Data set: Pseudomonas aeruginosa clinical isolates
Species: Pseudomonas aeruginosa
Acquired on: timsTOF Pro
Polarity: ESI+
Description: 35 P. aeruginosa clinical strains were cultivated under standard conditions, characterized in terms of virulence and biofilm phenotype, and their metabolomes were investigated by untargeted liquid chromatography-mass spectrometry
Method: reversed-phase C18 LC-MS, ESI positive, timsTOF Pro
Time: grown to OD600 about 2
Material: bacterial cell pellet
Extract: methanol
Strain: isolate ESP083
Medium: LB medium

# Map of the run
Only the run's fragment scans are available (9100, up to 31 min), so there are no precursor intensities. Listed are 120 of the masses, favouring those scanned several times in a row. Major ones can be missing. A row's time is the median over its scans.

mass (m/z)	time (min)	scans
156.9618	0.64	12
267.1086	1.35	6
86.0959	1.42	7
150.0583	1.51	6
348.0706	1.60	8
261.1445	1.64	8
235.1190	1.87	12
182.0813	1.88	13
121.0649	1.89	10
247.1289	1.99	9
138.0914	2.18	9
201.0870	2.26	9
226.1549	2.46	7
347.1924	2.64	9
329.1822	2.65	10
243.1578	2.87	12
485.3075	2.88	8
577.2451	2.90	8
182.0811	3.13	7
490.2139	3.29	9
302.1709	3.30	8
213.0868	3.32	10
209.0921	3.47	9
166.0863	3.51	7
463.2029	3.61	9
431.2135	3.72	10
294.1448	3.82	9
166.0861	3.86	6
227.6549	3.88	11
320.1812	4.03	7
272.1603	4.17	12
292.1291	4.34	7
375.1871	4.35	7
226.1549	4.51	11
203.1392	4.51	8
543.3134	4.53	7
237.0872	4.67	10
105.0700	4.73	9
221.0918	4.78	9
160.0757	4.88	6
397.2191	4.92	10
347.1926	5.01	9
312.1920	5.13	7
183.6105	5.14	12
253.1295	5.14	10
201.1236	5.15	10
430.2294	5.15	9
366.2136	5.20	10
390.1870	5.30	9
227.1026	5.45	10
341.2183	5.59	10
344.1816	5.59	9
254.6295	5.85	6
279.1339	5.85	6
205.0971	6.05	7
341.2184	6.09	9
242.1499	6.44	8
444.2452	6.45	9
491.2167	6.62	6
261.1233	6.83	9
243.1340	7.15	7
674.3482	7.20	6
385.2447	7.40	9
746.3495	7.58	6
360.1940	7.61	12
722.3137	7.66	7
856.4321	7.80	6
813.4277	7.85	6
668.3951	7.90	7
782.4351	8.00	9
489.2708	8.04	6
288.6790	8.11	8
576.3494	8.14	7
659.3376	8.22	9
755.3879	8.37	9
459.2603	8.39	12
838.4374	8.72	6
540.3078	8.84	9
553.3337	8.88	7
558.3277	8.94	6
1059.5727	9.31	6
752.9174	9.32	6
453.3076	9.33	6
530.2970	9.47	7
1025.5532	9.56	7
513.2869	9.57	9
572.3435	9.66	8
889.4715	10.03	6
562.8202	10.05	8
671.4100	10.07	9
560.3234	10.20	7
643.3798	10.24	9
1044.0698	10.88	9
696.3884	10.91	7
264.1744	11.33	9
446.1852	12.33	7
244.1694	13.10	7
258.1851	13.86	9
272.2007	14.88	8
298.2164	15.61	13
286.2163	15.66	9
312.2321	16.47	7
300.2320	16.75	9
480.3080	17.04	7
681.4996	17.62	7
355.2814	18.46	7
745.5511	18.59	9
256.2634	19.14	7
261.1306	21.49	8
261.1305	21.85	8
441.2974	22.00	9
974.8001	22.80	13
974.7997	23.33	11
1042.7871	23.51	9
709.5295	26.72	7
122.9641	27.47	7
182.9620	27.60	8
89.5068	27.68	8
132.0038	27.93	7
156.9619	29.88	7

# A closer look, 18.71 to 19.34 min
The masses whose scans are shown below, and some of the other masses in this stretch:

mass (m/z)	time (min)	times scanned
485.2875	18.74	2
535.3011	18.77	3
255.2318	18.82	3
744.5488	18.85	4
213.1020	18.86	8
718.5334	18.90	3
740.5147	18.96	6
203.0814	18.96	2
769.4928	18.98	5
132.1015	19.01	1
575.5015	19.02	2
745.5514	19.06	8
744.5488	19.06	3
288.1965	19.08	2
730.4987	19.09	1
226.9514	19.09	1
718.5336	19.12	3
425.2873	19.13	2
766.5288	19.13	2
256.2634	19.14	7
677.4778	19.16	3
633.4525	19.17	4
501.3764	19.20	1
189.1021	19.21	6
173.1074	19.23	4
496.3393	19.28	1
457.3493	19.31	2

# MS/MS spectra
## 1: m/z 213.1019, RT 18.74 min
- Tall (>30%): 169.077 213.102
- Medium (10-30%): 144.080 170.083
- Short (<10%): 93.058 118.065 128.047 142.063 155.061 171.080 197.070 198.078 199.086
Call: Likely Harmine, COc1ccc2c(c1)[nH]c1c(C)nccc12 (C13H12N2O, [M+H]+). Confidence 0.84. Likely class: Harmala alkaloids.
Peak assignments:
  93.058 C6H7N+•
  118.065 C8H8N+ (C5H5NO lost)
  144.080 C10H10N+ (C3H3NO lost)
  155.061 C10H7N2+ (C3H6O lost)
  169.077 C11H9N2+ (C2H4O lost)
  197.070 C12H9N2O+ (CH4 lost)
  198.078 C12H10N2O+•
  199.086 C12H11N2O+ (CH2 lost)
  213.102 C13H13N2O+ precursor
Chance of each structure for C13H12N2O [M+H]+:
  Harmine, COc1ccc2c(c1)[nH]c1c(C)nccc12 (84%)
  none of these (16%)

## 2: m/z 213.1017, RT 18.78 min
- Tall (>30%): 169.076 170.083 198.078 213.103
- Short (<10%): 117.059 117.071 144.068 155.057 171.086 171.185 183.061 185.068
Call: Tentatively Harmine, COc1ccc2c(c1)[nH]c1c(C)nccc12 (C13H12N2O, [M+H]+). A better scan would help confirm this. Confidence 0.63.
Peak assignments:
  144.068 C9H8N2+•
  169.076 C11H9N2+ (C2H4O lost)
  198.078 C12H10N2O+•
  213.103 C13H13N2O+ precursor
Chance of each structure for C13H12N2O [M+H]+:
  Harmine, COc1ccc2c(c1)[nH]c1c(C)nccc12 (63%)
  4-Methoxy-1-methyl-9h-pyrido[3,4-b]indole, COc1cnc(C)c2[nH]c3ccccc3c12 (11%)
  6-Methoxyharman, COc1ccc2[nH]c3c(C)nccc3c2c1 (7%)
  none of these (19%)

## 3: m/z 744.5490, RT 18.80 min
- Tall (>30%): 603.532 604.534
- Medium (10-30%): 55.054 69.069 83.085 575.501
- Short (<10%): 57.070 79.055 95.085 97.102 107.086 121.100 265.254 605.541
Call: Neutral losses: C2H8NO4P to 603.532. Small ions: 69.069 C5H9+, 57.070 C4H9+, 55.054 C4H7+. Formula: undetermined. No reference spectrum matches.

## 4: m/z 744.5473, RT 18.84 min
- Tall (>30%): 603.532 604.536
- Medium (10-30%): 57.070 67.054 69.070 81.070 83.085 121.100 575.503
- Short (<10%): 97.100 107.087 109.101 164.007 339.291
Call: Small ions: 109.101 C8H13+, 83.085 C6H11+, 81.070 C6H9+, 69.070 C5H9+, 67.054 C5H7+, 57.070 C4H9+. Formula: undetermined. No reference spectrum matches.

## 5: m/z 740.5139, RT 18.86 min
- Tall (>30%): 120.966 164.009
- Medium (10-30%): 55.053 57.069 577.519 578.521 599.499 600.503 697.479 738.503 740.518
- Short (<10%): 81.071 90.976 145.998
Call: Small ions: 57.069 C4H9+. Formula: undetermined. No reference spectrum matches.

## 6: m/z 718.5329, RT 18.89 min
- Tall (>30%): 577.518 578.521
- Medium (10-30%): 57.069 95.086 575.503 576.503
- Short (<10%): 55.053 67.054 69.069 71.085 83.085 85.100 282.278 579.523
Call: Small ions: 95.086 C7H11+, 83.085 C6H11+, 57.069 C4H9+. Formula: undetermined. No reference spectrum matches.

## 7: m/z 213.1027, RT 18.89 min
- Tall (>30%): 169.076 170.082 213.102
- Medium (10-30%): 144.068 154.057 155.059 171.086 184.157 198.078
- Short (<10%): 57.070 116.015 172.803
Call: Level 2: Harmine | C13H12N2O | [M+H]+ | COc1ccc2c(c1)[nH]c1c(C)nccc12.
Peak assignments:
  144.068 C9H8N2+•
  169.076 C11H9N2+ (C2H4O lost)
  198.078 C12H10N2O+•
  213.102 C13H13N2O+ precursor

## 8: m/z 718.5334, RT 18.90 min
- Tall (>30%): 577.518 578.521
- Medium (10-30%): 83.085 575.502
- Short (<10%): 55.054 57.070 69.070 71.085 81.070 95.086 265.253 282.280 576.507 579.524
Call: Small ions: 95.086 C7H11+, 69.070 C5H9+, 57.070 C4H9+, 55.054 C4H7+. Formula: undetermined. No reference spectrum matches.

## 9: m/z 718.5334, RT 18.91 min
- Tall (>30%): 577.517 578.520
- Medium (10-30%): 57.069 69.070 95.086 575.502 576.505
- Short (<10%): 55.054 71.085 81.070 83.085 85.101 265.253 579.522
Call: Small ions: 95.086 C7H11+, 83.085 C6H11+, 81.070 C6H9+, 71.085 C5H11+, 69.070 C5H9+, 57.069 C4H9+, 55.054 C4H7+. Formula: undetermined. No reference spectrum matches.

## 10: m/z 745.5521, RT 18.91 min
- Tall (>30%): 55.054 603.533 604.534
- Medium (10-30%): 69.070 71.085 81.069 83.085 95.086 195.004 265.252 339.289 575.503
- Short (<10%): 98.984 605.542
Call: Neutral losses: C2H8NO4P to 604.534. Small ions: 83.085 C6H11+, 71.085 C5H11+, 69.070 C5H9+, 55.054 C4H7+. Formula candidates: C47H73N2O5+, score 0.08. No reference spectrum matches.

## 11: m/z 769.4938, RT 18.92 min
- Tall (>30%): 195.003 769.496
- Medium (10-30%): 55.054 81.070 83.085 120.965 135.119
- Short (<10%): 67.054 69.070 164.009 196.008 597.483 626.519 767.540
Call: Small ions: 81.070 C6H9+, 69.070 C5H9+, 55.054 C4H7+. Formula: undetermined. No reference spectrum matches.

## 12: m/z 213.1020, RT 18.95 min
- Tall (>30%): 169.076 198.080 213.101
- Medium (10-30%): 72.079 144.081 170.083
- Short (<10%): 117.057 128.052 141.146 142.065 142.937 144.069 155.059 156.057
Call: Likely Harmine, COc1ccc2c(c1)[nH]c1c(C)nccc12 (C13H12N2O, [M+H]+). Confidence 0.84. Likely class: Harmala alkaloids.
Peak assignments:
  117.057 C8H7N+•
  142.065 C10H8N+ (C3H5NO lost)
  144.069 C9H8N2+•
  144.081 C10H10N+ (C3H3NO lost)
  156.057 C11H8O+•
  169.076 C11H9N2+ (C2H4O lost)
  170.083 C11H10N2+•
  198.080 C12H10N2O+•
  213.101 C13H13N2O+ precursor
Chance of each structure for C13H12N2O [M+H]+:
  Harmine, COc1ccc2c(c1)[nH]c1c(C)nccc12 (84%)
  none of these (16%)

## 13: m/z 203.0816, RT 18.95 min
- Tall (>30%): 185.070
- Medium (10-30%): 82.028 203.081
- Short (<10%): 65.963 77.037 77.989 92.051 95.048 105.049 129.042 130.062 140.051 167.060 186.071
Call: Likely Vasicinone, O=c1c2ccccc2nc2n1CCC2O (C11H10N2O2, [M+H]+). Confidence 0.81. Likely class: Diazanaphthalenes. A better scan would help confirm this.
Peak assignments:
  82.028 C4H4NO+
  167.060 C11H7N2+ (2 H2O lost)
  185.070 C11H9N2O+ (H2O lost)
  203.081 C11H11N2O2+ precursor
Chance of each structure for C11H10N2O2 [M+H]+:
  Vasicinone, O=c1c2ccccc2nc2n1CCC2O (81%)
  none of these (19%)

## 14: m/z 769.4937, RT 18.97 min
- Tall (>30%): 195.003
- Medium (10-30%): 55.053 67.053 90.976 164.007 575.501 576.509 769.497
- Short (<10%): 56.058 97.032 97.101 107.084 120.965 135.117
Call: Small ions: 135.117 C10H15+, 97.101 C7H13+. Formula: undetermined. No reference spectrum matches.

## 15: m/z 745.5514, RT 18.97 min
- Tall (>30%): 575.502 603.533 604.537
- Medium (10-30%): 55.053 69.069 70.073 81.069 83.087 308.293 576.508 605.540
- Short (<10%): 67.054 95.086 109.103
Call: Small ions: 81.069 C6H9+, 67.054 C5H7+. Formula: undetermined. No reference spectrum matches.

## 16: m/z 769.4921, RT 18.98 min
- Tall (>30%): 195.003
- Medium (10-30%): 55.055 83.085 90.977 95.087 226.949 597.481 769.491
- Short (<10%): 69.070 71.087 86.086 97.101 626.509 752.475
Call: Small ions: 97.101 C7H13+, 83.085 C6H11+, 69.070 C5H9+. Formula: undetermined. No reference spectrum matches.

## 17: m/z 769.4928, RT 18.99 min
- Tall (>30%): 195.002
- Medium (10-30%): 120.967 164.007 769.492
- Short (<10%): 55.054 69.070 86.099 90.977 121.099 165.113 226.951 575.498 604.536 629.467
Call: Small ions: 165.113 C7H17O4+, 69.070 C5H9+, 55.054 C4H7+. Formula: undetermined. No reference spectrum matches.

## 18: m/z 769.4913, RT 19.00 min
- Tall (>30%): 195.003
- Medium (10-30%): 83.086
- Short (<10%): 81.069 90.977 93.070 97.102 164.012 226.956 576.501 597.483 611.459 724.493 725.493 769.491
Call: Small ions: 93.070 C7H9+, 83.086 C6H11+. Formula: undetermined. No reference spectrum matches.

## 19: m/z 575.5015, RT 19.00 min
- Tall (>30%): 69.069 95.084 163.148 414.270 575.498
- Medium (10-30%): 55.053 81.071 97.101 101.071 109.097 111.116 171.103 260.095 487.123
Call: Small ions: 163.148 C12H19+, 101.071 C4H9N2O+, 97.101 C7H13+, 69.069 C5H9+. Formula: undetermined. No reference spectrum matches.

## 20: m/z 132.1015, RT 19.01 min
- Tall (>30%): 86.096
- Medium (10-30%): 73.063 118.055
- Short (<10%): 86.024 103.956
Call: C6H14NO2+; most likely C6H13NO2 as [M+H]+. No structure assigned. Confidence 0.93. Likely class: Carboxylic acids and derivatives.
Peak assignments:
  86.096 C5H12N+ (CH2O2 lost)
Chance of each structure for C6H13NO2 [M+H]+:
  Leucine, CC(C)CC(N)C(=O)O (36%)
  Isoleucine, CCC(C)C(N)C(=O)O (4%)
  none of these (60%)

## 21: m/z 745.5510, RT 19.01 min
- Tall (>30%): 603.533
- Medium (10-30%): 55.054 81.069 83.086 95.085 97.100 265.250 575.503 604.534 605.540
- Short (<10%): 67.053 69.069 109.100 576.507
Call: Small ions: 95.085 C7H11+, 83.086 C6H11+, 81.069 C6H9+, 55.054 C4H7+. Formula: undetermined. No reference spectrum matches.

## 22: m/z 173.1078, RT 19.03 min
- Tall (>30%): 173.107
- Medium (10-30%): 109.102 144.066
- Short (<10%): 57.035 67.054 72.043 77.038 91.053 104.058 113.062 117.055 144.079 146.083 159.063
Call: Ion formula probably C11H13N2+. A better scan would help confirm this.

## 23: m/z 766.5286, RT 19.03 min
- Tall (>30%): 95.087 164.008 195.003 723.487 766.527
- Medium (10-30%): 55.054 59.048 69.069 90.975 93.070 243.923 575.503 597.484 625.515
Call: Small ions: 93.070 C7H9+, 55.054 C4H7+. Formula: undetermined. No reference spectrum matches.

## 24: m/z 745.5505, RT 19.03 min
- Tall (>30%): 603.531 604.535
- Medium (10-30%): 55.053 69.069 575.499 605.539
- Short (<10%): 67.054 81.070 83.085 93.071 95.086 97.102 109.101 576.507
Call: Small ions: 109.101 C8H13+, 95.086 C7H11+, 83.085 C6H11+, 81.070 C6H9+, 67.054 C5H7+. Formula: undetermined. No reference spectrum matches.

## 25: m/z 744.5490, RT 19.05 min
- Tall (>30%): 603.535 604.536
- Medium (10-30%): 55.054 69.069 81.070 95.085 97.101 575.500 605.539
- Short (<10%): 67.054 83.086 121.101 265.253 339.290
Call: Small ions: 121.101 C9H13+, 97.101 C7H13+, 95.085 C7H11+, 83.086 C6H11+, 81.070 C6H9+, 69.069 C5H9+, 67.054 C5H7+, 55.054 C4H7+. Formula: undetermined. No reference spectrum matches.

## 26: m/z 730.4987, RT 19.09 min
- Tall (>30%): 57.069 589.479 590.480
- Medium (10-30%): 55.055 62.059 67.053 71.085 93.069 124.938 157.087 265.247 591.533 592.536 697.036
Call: A weak lead: PE 32:0;O, C37H74NO9P, [M+Na]+. Confidence 0.58.
Peak assignments:
  55.055 C4H7+
  57.069 C4H9+
  71.085 C5H11+
  93.069 C7H9+
  157.087 C8H13O3+
  589.479 C35H66NaO5+
  591.533 C36H72NaO4+

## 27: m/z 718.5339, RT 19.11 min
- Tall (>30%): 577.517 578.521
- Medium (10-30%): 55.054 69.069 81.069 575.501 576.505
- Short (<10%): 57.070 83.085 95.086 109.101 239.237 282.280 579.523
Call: Ion formula C39H77NO8P+; adduct and structure open. Confidence 1.00. Likely class: Glycerophospholipids.
Peak assignments:
  55.054 C4H7+
  57.070 C4H9+
  69.069 C5H9+
  81.069 C6H9+
  83.085 C6H11+
  95.086 C7H11+
  109.101 C8H13+
  239.237 C16H31O+
  282.280 C18H36NO+
  577.517 C37H69O4+

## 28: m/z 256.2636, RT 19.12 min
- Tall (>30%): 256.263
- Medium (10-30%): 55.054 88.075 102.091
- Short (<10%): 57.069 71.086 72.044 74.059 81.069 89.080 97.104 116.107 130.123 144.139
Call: C16H34NO+; most likely C16H33NO as [M+H]+. No structure assigned. Confidence 0.90.
Peak assignments:
  55.054 C4H7+
  57.069 C4H9+
  71.086 C5H11+
  72.044 C3H6NO+
  74.059 C3H8NO+
  88.075 C4H10NO+
  102.091 C5H12NO+
  116.107 C6H14NO+
  130.123 C7H16NO+
  144.139 C8H18NO+
  256.263 C16H34NO+ precursor
Chance of each structure for C16H33NO [M+H]+:
  Palmitamide, CCCCCCCCCCCCCCCC(N)=O (9%)
  amylamine-C11:0, CCCCCCCCCCC(=O)NCCCCC (6%)
  none of these (85%)

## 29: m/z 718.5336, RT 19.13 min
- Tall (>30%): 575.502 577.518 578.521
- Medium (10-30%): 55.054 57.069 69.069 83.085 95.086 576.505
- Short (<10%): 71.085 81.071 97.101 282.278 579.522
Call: Ion formula C39H77NO8P+; adduct and structure open. Confidence 1.00. Likely class: Glycerophospholipids.
Peak assignments:
  55.054 C4H7+
  57.069 C4H9+
  69.069 C5H9+
  71.085 C5H11+
  83.085 C6H11+
  95.086 C7H11+
  97.101 C7H13+
  282.278 C18H36NO+
  575.502 C37H67O4+
  577.518 C37H69O4+

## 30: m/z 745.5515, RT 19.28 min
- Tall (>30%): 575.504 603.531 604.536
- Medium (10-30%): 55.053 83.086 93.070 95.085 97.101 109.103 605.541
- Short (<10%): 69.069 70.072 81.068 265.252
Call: C40H78N2O8P+ fits the precursor's mass; [M+H]+ of C40H77N2O8P. Structure not assigned.
Peak assignments:
  55.053 C4H7+
  69.069 C5H9+
  83.086 C6H11+
  93.070 C7H9+
  95.085 C7H11+
  97.101 C7H13+
  265.252 C18H33O+
  575.504 C37H67O4+

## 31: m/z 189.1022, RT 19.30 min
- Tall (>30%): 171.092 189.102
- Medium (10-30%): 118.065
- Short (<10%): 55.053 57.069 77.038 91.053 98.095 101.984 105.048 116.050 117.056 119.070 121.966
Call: C11H13N2O+; most likely C11H12N2O as [M+H]+. No structure assigned. Confidence 0.94.
Peak assignments:
  55.053 C4H7+
  57.069 C4H9+
  77.038 C6H5+
  116.050 C8H6N+ (C3H7NO lost)
  118.065 C8H8N+ (C3H5NO lost)
  171.092 C11H11N2+ (H2O lost)
  189.102 C11H13N2O+ precursor

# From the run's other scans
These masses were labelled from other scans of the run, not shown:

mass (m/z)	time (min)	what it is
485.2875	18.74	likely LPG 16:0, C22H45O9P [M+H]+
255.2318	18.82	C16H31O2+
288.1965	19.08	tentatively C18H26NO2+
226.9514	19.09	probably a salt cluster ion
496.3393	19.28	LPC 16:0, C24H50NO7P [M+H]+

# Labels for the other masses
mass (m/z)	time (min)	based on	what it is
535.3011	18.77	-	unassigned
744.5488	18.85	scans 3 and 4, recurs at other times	unassigned (perhaps background, or a peak's tail)
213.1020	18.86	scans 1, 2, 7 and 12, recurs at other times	likely Harmine, C13H12N2O [M+H]+ (perhaps background, or a peak's tail)
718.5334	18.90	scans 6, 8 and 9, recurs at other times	unassigned (perhaps background, or a peak's tail)
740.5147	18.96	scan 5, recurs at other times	unassigned (perhaps background, or a peak's tail)
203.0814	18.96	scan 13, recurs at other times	likely Vasicinone, C11H10N2O2 [M+H]+ (perhaps background, or a peak's tail)
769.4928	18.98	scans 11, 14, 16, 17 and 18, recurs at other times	unassigned (perhaps background, or a peak's tail)
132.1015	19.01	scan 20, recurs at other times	probably C6H13NO2 [M+H]+ (perhaps background, or a peak's tail)
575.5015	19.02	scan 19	unassigned
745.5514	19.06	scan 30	probably C40H77N2O8P [M+H]+
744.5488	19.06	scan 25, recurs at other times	unassigned (perhaps background, or a peak's tail)
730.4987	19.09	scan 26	tentatively PE 32:0;O, C37H74NO9P [M+Na]+
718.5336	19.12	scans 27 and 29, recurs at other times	C39H77NO8P+ (perhaps background, or a peak's tail)
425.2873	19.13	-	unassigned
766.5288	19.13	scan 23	unassigned
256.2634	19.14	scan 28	probably C16H33NO [M+H]+
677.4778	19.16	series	likely a PEG-type polymer or detergent, in a series with steps of C2H4O
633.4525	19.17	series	likely a PEG-type polymer or detergent, in a series with steps of C2H4O
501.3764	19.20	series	likely a PEG-type polymer or detergent, in a series with steps of C2H4O
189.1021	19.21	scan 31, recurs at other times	probably C11H12N2O [M+H]+ (perhaps background, or a peak's tail)
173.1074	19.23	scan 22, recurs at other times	tentatively C11H13N2+ (perhaps background, or a peak's tail)
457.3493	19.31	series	likely a PEG-type polymer or detergent, in a series with steps of C2H4O